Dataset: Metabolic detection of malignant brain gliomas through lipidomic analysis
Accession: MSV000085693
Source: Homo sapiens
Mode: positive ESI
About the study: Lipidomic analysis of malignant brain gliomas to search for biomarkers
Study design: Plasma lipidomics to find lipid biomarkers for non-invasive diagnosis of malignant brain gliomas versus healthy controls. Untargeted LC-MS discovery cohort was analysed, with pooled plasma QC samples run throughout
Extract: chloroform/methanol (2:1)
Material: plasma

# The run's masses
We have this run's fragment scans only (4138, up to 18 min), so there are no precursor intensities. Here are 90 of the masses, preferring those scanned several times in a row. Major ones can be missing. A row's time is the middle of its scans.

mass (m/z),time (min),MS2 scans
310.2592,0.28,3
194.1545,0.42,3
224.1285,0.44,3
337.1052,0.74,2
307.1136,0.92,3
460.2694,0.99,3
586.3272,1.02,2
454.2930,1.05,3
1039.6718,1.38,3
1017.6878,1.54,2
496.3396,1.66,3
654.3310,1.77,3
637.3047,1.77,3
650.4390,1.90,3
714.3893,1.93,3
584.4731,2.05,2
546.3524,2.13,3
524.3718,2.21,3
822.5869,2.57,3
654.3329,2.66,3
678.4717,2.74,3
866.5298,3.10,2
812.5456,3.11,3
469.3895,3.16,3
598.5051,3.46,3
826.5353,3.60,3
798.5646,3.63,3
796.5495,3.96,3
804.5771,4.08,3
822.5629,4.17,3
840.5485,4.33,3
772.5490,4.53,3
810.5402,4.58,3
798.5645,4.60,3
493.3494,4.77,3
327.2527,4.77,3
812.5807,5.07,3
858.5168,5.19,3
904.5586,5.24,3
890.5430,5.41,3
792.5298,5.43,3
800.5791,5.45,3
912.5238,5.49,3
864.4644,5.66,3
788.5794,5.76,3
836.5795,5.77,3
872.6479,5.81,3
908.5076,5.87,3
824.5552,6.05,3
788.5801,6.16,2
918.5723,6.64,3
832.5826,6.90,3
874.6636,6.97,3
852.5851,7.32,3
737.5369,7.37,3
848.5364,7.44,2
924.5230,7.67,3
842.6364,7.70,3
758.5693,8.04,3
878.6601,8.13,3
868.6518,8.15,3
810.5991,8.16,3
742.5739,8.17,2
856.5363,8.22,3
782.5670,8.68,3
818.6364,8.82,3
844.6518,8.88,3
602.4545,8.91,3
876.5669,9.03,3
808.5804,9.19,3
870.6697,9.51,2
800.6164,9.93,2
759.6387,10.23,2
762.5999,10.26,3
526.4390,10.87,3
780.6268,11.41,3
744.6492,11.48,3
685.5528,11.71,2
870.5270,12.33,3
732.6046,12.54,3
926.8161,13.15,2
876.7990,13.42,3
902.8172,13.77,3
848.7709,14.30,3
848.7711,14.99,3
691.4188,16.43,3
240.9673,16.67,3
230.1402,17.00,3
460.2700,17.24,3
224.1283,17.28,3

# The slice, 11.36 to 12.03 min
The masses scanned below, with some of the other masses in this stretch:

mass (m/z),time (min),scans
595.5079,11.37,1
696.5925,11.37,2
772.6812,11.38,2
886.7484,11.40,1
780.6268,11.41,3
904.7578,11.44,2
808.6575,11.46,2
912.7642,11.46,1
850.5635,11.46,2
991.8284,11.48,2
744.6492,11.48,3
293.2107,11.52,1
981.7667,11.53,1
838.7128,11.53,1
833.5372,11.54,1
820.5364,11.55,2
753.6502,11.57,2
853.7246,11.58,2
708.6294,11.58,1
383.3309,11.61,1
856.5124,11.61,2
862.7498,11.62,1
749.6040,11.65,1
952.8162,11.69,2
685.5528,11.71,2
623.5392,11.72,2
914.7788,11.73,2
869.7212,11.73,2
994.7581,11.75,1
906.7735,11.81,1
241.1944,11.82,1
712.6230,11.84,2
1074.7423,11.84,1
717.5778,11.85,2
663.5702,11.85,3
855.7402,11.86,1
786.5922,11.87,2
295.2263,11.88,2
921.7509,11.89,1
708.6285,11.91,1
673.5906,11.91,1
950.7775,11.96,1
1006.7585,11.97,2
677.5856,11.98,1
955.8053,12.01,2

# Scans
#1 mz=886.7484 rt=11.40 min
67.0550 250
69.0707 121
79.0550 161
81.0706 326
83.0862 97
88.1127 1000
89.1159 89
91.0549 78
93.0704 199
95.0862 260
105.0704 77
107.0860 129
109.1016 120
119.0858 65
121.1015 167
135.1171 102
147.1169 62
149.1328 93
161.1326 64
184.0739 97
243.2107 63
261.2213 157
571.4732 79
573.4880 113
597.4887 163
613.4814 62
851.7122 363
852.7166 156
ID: The ion is C55H100NO7+. (p = 0.92).
Assigned peaks: 67.0550 = C5H7+; 69.0707 = C5H9+; 79.0550 = C6H7+; 81.0706 = C6H9+; 83.0862 = C6H11+; 91.0549 = C7H7+; 93.0704 = C7H9+; 95.0862 = C7H11+; 105.0704 = C8H9+; 107.0860 = C8H11+; 109.1016 = C8H13+; 119.0858 = C9H11+; 121.1015 = C9H13+; 135.1171 = C10H15+; 147.1169 = C11H15+; 149.1328 = C11H17+; 161.1326 = C12H17+; 243.2107 = C18H27+; 261.2213 = C18H29O+; 571.4732 = C37H63O4+; 573.4880 = C37H65O4+; 597.4887 = C39H65O4+; 613.4814 = C39H65O5+; 851.7122 = C55H95O6+ (H2O + NH3 lost)

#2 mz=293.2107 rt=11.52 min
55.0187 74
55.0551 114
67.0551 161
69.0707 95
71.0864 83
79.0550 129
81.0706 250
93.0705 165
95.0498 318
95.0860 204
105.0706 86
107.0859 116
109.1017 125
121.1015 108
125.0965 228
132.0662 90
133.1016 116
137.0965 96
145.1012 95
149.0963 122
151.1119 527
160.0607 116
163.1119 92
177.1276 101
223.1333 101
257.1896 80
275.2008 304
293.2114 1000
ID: The ion is C18H29O3+. (p = 1.00).
Assigned peaks: 55.0187 = C3H3O+; 55.0551 = C4H7+; 67.0551 = C5H7+; 69.0707 = C5H9+; 71.0864 = C5H11+; 79.0550 = C6H7+; 81.0706 = C6H9+; 93.0705 = C7H9+; 95.0498 = C6H7O+ (C12H22O2 lost); 95.0860 = C7H11+ (C11H18O3 lost); 105.0706 = C8H9+ (C10H20O3 lost); 107.0859 = C8H11+ (C10H18O3 lost); 109.1017 = C8H13+ (C10H16O3 lost); 121.1015 = C9H13+ (C9H16O3 lost); 125.0965 = C8H13O+ (C10H16O2 lost); 133.1016 = C10H13+ (C8H16O3 lost); 137.0965 = C9H13O+ (C9H16O2 lost); 145.1012 = C11H13+ (C7H16O3 lost); 149.0963 = C10H13O+ (C8H16O2 lost); 151.1119 = C10H15O+ (C8H14O2 lost); 163.1119 = C11H15O+ (C7H14O2 lost); 177.1276 = C12H17O+ (C6H12O2 lost); 223.1333 = C13H19O3+ (C5H10 lost); 257.1896 = C18H25O+ (2 H2O lost); 275.2008 = C18H27O2+ (H2O lost); 293.2114 = precursor

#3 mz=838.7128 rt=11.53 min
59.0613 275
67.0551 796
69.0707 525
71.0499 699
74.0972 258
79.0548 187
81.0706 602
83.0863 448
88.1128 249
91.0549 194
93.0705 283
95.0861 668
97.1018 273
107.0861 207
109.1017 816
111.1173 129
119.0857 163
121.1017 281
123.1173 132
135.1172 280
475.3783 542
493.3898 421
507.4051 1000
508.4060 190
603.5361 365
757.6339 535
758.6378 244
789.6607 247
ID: The ion is C50H96NO8+. (p = 0.92). Class: Glycerolipids.
Assigned peaks: 67.0551 = C5H7+; 69.0707 = C5H9+; 71.0499 = C4H7O+; 79.0548 = C6H7+; 81.0706 = C6H9+; 83.0863 = C6H11+; 91.0549 = C7H7+; 93.0705 = C7H9+; 95.0861 = C7H11+; 97.1018 = C7H13+; 107.0861 = C8H11+; 109.1017 = C8H13+; 111.1173 = C8H15+; 119.0857 = C9H11+; 121.1017 = C9H13+; 123.1173 = C9H15+; 135.1172 = C10H15+; 493.3898 = C30H53O5+; 507.4051 = C31H55O5+; 603.5361 = C39H71O4+; 757.6339 = C48H85O6+; 789.6607 = C49H89O7+

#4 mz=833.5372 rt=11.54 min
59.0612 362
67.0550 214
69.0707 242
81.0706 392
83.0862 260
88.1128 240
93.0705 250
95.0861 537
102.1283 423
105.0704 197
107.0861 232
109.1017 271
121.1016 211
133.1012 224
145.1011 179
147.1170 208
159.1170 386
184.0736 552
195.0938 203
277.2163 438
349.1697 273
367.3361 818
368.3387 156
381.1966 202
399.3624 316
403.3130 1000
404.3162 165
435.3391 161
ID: Low-mass fragments fit 159.1170 C12H15+, 147.1170 C11H15+, 133.1012 C10H13+, 121.1016 C9H13+, 109.1017 C8H13+, 107.0861 C8H11+, 105.0704 C8H9+, 102.1283 C6H16N+, 95.0861 C7H11+, 93.0705 C7H9+, 88.1128 C5H14N+, 83.0862 C6H11+, 81.0706 C6H9+, 69.0707 C5H9+, 67.0550 C5H7+, 59.0612 C2H7N2+.

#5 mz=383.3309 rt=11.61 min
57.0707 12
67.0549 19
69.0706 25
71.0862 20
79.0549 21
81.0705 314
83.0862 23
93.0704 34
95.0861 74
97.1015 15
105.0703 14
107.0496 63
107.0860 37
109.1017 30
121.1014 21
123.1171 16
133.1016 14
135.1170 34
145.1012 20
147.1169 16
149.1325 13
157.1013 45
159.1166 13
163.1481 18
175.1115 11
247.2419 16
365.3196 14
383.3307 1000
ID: Tentatively 3,5-cholestadien-7-one, CC(C)CCCC(C)C1CCC2C3C(=O)C=C4C=CCCC4(C)C3CCC12C or a related isomer (C27H42O, [M+H]+). (p = 0.51).
Possible structures for C27H42O [M+H]+ (probability): 3,5-cholestadien-7-one, CC(C)CCCC(C)C1CCC2C3C(=O)C=C4C=CCCC4(C)C3CCC12C: 0.26; CC(C)CCCC(C)C1CCC2C3=CC=C4CC(=O)CCC4(C)C3CCC21C: 0.20; CC(C)CCCC(C)C1CCC2C3=CC(=O)C4CC=CCC4(C)C3CCC21C: 0.06; something else: 0.48
Assigned peaks: 67.0549 = C5H7+; 69.0706 = C5H9+; 71.0862 = C5H11+; 79.0549 = C6H7+; 81.0705 = C6H9+; 83.0862 = C6H11+; 93.0704 = C7H9+; 95.0861 = C7H11+; 97.1015 = C7H13+; 105.0703 = C8H9+; 107.0496 = C7H7O+; 107.0860 = C8H11+; 109.1017 = C8H13+; 121.1014 = C9H13+; 123.1171 = C9H15+; 133.1016 = C10H13+; 135.1170 = C10H15+; 145.1012 = C11H13+; 147.1169 = C11H15+; 149.1325 = C11H17+; 157.1013 = C12H13+; 159.1166 = C12H15+; 163.1481 = C12H19+; 247.2419 = C18H31+ (C9H12O lost); 365.3196 = C27H41+ (H2O lost); 383.3307 = precursor

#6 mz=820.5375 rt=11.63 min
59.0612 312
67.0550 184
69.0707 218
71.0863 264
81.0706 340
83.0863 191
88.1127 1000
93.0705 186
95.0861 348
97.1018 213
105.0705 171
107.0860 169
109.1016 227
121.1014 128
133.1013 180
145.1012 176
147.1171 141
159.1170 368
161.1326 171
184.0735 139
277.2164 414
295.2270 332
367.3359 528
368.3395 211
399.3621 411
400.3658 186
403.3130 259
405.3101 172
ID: Low-mass fragments fit 161.1326 C12H17+, 159.1170 C12H15+, 147.1171 C11H15+, 145.1012 C11H13+, 133.1013 C10H13+, 121.1014 C9H13+, 109.1016 C8H13+, 107.0860 C8H11+, 105.0705 C8H9+, 97.1018 C7H13+, 95.0861 C7H11+, 93.0705 C7H9+, 88.1127 C5H14N+, 83.0863 C6H11+, 81.0706 C6H9+, 71.0863 C5H11+, 69.0707 C5H9+, 67.0550 C5H7+, 59.0612 C2H7N2+.

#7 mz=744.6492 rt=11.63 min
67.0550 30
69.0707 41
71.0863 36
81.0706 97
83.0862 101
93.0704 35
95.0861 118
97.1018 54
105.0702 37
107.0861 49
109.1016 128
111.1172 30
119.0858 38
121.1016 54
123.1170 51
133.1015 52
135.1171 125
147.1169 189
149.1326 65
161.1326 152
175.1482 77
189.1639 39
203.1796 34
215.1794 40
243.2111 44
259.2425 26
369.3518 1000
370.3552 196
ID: Ion C47H86NO5+, likely [M+NH4]+ of C47H82O5; structure open. (p = 0.78).
Assigned peaks: 69.0707 = C5H9+; 81.0706 = C6H9+; 83.0862 = C6H11+; 95.0861 = C7H11+; 97.1018 = C7H13+; 107.0861 = C8H11+; 109.1016 = C8H13+; 121.1016 = C9H13+; 123.1170 = C9H15+; 133.1015 = C10H13+; 135.1171 = C10H15+; 147.1169 = C11H15+; 149.1326 = C11H17+; 161.1326 = C12H17+; 175.1482 = C13H19+; 243.2111 = C18H27+; 369.3518 = C27H45+

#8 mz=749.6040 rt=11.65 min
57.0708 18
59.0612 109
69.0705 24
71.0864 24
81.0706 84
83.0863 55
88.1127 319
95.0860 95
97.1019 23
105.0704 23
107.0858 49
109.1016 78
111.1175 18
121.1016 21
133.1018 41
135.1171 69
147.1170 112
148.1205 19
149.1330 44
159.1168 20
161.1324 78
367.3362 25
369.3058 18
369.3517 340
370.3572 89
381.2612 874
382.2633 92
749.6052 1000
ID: Ion C47H82NaO5+, likely [M+Na]+ of C47H82O5; structure open. This ion alone may not settle the call. (p = 0.72).
Assigned peaks: 81.0706 = C6H9+; 83.0863 = C6H11+; 95.0860 = C7H11+; 107.0858 = C8H11+; 109.1016 = C8H13+; 133.1018 = C10H13+; 135.1171 = C10H15+; 147.1170 = C11H15+; 149.1330 = C11H17+; 161.1324 = C12H17+; 749.6052 = precursor

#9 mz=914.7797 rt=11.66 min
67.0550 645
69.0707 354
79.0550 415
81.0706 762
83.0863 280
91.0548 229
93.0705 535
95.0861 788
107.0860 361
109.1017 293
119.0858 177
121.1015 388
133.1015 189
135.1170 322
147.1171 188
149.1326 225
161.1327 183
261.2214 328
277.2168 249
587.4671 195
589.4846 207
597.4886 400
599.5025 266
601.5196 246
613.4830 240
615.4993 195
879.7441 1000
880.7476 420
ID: Ion formula probably C57H104NO7+. (p = 0.58).
Assigned peaks: 67.0550 = C5H7+; 69.0707 = C5H9+; 79.0550 = C6H7+; 81.0706 = C6H9+; 83.0863 = C6H11+; 91.0548 = C7H7+; 93.0705 = C7H9+; 95.0861 = C7H11+; 107.0860 = C8H11+; 109.1017 = C8H13+; 119.0858 = C9H11+; 121.1015 = C9H13+; 133.1015 = C10H13+; 135.1170 = C10H15+; 147.1171 = C11H15+; 149.1326 = C11H17+; 161.1327 = C12H17+; 261.2214 = C18H29O+; 277.2168 = C18H29O2+; 587.4671 = C37H63O5+; 589.4846 = C37H65O5+; 597.4886 = C39H65O4+; 599.5025 = C39H67O4+; 601.5196 = C39H69O4+; 613.4830 = C39H65O5+; 615.4993 = C39H67O5+; 879.7441 = C57H99O6+ (H2O + NH3 lost)

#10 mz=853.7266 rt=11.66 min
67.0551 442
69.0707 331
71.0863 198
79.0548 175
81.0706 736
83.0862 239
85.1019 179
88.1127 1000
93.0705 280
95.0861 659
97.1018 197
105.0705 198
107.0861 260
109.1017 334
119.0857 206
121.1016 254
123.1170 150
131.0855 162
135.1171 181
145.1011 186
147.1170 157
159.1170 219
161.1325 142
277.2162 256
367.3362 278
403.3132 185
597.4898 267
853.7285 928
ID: Ion formula probably C53H98NaO6+. A better scan would help confirm this. (p = 0.86).
Assigned peaks: 67.0551 = C5H7+; 69.0707 = C5H9+; 71.0863 = C5H11+; 79.0548 = C6H7+; 81.0706 = C6H9+; 83.0862 = C6H11+; 85.1019 = C6H13+; 93.0705 = C7H9+; 95.0861 = C7H11+; 97.1018 = C7H13+; 105.0705 = C8H9+; 107.0861 = C8H11+; 109.1017 = C8H13+; 119.0857 = C9H11+; 121.1016 = C9H13+; 123.1170 = C9H15+; 131.0855 = C10H11+; 135.1171 = C10H15+; 145.1011 = C11H13+; 147.1170 = C11H15+; 159.1170 = C12H15+; 161.1325 = C12H17+; 597.4898 = C37H66NaO4+; 853.7285 = precursor

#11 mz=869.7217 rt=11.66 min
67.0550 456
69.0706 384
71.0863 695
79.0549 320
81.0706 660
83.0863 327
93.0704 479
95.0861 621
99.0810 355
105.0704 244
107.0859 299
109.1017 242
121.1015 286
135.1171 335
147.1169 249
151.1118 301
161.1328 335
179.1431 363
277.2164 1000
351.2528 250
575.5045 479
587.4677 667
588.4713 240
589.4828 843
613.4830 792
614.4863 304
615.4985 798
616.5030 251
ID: Ion formula probably C55H97O7+.
Assigned peaks: 67.0550 = C5H7+; 69.0706 = C5H9+; 71.0863 = C5H11+; 79.0549 = C6H7+; 81.0706 = C6H9+; 83.0863 = C6H11+; 93.0704 = C7H9+; 95.0861 = C7H11+; 99.0810 = C6H11O+; 105.0704 = C8H9+; 107.0859 = C8H11+; 109.1017 = C8H13+; 121.1015 = C9H13+; 135.1171 = C10H15+; 147.1169 = C11H15+; 151.1118 = C10H15O+; 161.1328 = C12H17+; 179.1431 = C12H19O+; 277.2164 = C18H29O2+; 351.2528 = C21H35O4+; 575.5045 = C37H67O4+; 587.4677 = C37H63O5+; 589.4828 = C37H65O5+; 613.4830 = C39H65O5+; 615.4985 = C39H67O5+

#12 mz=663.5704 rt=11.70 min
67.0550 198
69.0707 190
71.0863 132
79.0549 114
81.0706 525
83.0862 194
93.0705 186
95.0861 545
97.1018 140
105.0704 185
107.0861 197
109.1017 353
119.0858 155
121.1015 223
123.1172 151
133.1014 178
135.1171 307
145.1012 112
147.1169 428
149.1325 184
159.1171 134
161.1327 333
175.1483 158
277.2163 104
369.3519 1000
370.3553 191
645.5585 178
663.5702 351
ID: Ion C45H75O3+, likely [M+H]+ of C45H74O3; structure open. (p = 0.95). Class: Steroids and steroid derivatives.
Assigned peaks: 67.0550 = C5H7+; 69.0707 = C5H9+; 71.0863 = C5H11+; 79.0549 = C6H7+; 81.0706 = C6H9+; 83.0862 = C6H11+; 93.0705 = C7H9+; 95.0861 = C7H11+; 97.1018 = C7H13+; 105.0704 = C8H9+; 107.0861 = C8H11+; 109.1017 = C8H13+; 119.0858 = C9H11+; 121.1015 = C9H13+; 123.1172 = C9H15+; 133.1014 = C10H13+; 135.1171 = C10H15+; 145.1012 = C11H13+; 147.1169 = C11H15+; 149.1325 = C11H17+; 159.1171 = C12H15+; 161.1327 = C12H17+; 175.1483 = C13H19+; 277.2163 = C18H29O2+; 369.3519 = C27H45+; 663.5702 = precursor

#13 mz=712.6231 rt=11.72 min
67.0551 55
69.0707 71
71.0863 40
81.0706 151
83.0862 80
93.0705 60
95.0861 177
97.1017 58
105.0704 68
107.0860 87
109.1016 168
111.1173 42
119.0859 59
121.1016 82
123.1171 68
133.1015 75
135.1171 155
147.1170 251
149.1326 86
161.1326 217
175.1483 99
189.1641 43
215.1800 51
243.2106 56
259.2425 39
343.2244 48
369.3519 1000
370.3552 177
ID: Tentatively CCCCCCCCC=CCCCCCCCC(=O)OC(=O)OC1CCC2(C)C(=CCC3C2CCC2(C)C(C(C)CCCC(C)C)CCC32)C1 or a related isomer (C46H78O4, [M+NH4]+). (p = 0.52). Class: Steroids and steroid derivatives.
Assigned peaks: 67.0551 = C5H7+; 69.0707 = C5H9+; 71.0863 = C5H11+; 81.0706 = C6H9+; 83.0862 = C6H11+; 93.0705 = C7H9+; 95.0861 = C7H11+; 97.1017 = C7H13+; 105.0704 = C8H9+; 107.0860 = C8H11+; 109.1016 = C8H13+; 111.1173 = C8H15+; 119.0859 = C9H11+; 121.1016 = C9H13+; 123.1171 = C9H15+; 133.1015 = C10H13+; 135.1171 = C10H15+; 147.1170 = C11H15+; 149.1326 = C11H17+; 161.1326 = C12H17+; 175.1483 = C13H19+; 189.1641 = C14H21+; 215.1800 = C16H23+; 243.2106 = C18H27+; 369.3519 = C27H45+

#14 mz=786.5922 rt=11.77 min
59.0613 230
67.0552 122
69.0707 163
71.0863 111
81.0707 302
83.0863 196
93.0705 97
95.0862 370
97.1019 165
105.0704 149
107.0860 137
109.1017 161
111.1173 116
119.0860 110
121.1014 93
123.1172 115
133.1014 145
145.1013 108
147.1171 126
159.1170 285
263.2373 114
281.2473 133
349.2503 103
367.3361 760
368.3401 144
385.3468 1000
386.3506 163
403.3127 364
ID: Low-mass fragments fit 159.1170 C12H15+, 147.1171 C11H15+, 145.1013 C11H13+, 133.1014 C10H13+, 123.1172 C9H15+, 121.1014 C9H13+, 119.0860 C9H11+, 111.1173 C8H15+, 109.1017 C8H13+, 107.0860 C8H11+, 105.0704 C8H9+, 97.1019 C7H13+, 95.0862 C7H11+, 93.0705 C7H9+, 83.0863 C6H11+, 81.0707 C6H9+, 71.0863 C5H11+, 69.0707 C5H9+, 67.0552 C5H7+, 59.0613 C2H7N2+.

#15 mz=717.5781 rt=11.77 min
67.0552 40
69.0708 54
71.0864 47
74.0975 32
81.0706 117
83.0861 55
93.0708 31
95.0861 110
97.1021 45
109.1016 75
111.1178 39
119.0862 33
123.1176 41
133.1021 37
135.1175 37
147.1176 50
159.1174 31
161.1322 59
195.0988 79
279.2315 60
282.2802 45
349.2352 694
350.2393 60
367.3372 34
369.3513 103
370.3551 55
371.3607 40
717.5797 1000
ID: Appears at about the same time as scan 13, and the two masses fit one molecule, C46H78O4, as [M+NH4]+ there and [M+Na]+ here. Tentatively CCCCCCCCC=CCCCCCCCC(=O)OC(=O)OC1CCC2(C)C(=CCC3C2CCC2(C)C(C(C)CCCC(C)C)CCC32)C1 or a related isomer (C46H78O4, [M+Na]+). This ion alone may not settle the call. (p = 0.51).
Assigned peaks: 67.0552 = C5H7+; 69.0708 = C5H9+; 71.0864 = C5H11+; 81.0706 = C6H9+; 83.0861 = C6H11+; 93.0708 = C7H9+; 95.0861 = C7H11+; 97.1021 = C7H13+; 109.1016 = C8H13+; 111.1178 = C8H15+; 119.0862 = C9H11+; 123.1176 = C9H15+; 133.1021 = C10H13+; 135.1175 = C10H15+; 147.1176 = C11H15+; 159.1174 = C12H15+; 161.1322 = C12H17+; 195.0988 = C9H16NaO3+; 349.2352 = C19H34NaO4+; 717.5797 = precursor

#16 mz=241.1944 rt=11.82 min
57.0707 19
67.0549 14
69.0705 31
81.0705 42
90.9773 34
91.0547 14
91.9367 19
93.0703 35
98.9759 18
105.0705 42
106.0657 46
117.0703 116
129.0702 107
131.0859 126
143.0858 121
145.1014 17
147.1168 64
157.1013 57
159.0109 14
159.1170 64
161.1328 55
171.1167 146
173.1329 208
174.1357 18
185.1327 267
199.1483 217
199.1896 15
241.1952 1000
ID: The ion is C18H25+. (p = 0.99).
Assigned peaks: 57.0707 = C4H9+ (C14H16 lost); 67.0549 = C5H7+ (C13H18 lost); 69.0705 = C5H9+ (C13H16 lost); 81.0705 = C6H9+ (C12H16 lost); 91.0547 = C7H7+ (C11H18 lost); 93.0703 = C7H9+ (C11H16 lost); 105.0705 = C8H9+ (C10H16 lost); 117.0703 = C9H9+ (C9H16 lost); 129.0702 = C10H9+ (C8H16 lost); 131.0859 = C10H11+ (C8H14 lost); 143.0858 = C11H11+ (C7H14 lost); 145.1014 = C11H13+ (C7H12 lost); 147.1168 = C11H15+ (C7H10 lost); 157.1013 = C12H13+ (C6H12 lost); 159.1170 = C12H15+ (C6H10 lost); 161.1328 = C12H17+ (C6H8 lost); 171.1167 = C13H15+ (C5H10 lost); 173.1329 = C13H17+ (C5H8 lost); 185.1327 = C14H17+ (C4H8 lost); 199.1483 = C15H19+ (C3H6 lost); 241.1952 = precursor

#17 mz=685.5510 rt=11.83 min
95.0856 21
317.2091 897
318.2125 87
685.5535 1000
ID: Probably CE 18:3;O, C45H74O3, as [M+Na]+. (p = 0.79).
Assigned peaks: 317.2091 = C18H30NaO3+; 685.5535 = precursor

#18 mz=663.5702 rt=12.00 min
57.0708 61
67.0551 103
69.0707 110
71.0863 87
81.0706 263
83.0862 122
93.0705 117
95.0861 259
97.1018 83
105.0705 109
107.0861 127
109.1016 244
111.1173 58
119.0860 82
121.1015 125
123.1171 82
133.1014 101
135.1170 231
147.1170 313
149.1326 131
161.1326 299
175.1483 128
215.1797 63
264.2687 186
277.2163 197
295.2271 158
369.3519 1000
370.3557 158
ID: Ion C45H75O3+, likely [M+H]+ of C45H74O3; structure open. (p = 0.95).
Assigned peaks: 57.0708 = C4H9+; 67.0551 = C5H7+; 69.0707 = C5H9+; 71.0863 = C5H11+; 81.0706 = C6H9+; 83.0862 = C6H11+; 93.0705 = C7H9+; 95.0861 = C7H11+; 97.1018 = C7H13+; 105.0705 = C8H9+; 107.0861 = C8H11+; 109.1016 = C8H13+; 111.1173 = C8H15+; 119.0860 = C9H11+; 121.1015 = C9H13+; 123.1171 = C9H15+; 133.1014 = C10H13+; 135.1170 = C10H15+; 147.1170 = C11H15+; 149.1326 = C11H17+; 161.1326 = C12H17+; 175.1483 = C13H19+; 215.1797 = C16H23+; 277.2163 = C18H29O2+; 295.2271 = C18H31O3+; 369.3519 = C27H45+

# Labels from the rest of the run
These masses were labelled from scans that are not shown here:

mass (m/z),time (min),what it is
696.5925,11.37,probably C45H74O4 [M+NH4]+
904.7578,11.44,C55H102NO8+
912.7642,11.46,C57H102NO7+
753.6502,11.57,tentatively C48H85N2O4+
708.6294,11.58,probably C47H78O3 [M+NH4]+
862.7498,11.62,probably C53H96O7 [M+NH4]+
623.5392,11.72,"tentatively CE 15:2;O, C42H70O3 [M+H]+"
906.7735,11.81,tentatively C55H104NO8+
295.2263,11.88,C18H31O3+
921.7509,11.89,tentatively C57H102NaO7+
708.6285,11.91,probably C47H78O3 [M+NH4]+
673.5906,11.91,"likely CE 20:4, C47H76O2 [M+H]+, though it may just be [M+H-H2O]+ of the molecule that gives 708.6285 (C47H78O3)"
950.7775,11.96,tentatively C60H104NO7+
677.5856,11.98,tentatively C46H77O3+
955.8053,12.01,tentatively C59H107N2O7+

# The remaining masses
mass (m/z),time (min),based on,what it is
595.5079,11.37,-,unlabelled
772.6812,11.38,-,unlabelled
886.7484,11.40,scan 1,C55H100NO7+
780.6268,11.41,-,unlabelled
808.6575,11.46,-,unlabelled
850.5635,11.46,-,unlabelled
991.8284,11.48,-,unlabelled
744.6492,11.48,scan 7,probably C47H82O5 [M+NH4]+
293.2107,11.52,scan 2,C18H29O3+
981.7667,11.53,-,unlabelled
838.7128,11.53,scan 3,C50H96NO8+
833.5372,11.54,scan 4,unlabelled
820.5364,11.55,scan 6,unlabelled
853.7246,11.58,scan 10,tentatively C53H98NaO6+
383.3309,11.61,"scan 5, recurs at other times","tentatively 3,5-cholestadien-7-one or an isomer, C27H42O [M+H]+ (perhaps background, or a peak's tail)"
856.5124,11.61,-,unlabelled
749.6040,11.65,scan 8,probably C47H82O5 [M+Na]+
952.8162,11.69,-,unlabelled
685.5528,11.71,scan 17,"likely CE 18:3;O, C45H74O3 [M+Na]+"
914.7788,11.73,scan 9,tentatively C57H104NO7+
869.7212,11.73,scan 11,tentatively C55H97O7+
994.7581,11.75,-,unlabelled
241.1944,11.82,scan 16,C18H25+
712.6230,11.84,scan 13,"tentatively CCCCCCCCC=CCCCCCCCC(=O)OC(=O)OC1CCC2(C)C(=CCC3C2CCC2(C)C(C(C)CCCC(C)C)CCC32)C1 or an isomer, C46H78O4 [M+NH4]+"
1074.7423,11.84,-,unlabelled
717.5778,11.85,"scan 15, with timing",probably [M+Na]+ of the molecule that gives 712.6230 (C46H78O4)
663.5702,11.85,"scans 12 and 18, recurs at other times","probably C45H74O3 [M+H]+ (perhaps background, or a peak's tail)"
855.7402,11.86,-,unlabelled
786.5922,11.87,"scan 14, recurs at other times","unlabelled (perhaps background, or a peak's tail)"
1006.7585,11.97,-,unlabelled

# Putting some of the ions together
- At 11.84 min, 2 masses probably come from one molecule, tentatively CCCCCCCCC=CCCCCCCCC(=O)OC(=O)OC1CCC2(C)C(=CCC3C2CCC2(C)C(C(C)CCCC(C)C)CCC32)C1 or an isomer (C46H78O4): 712.6230 [M+NH4]+ and 717.5778 [M+Na]+.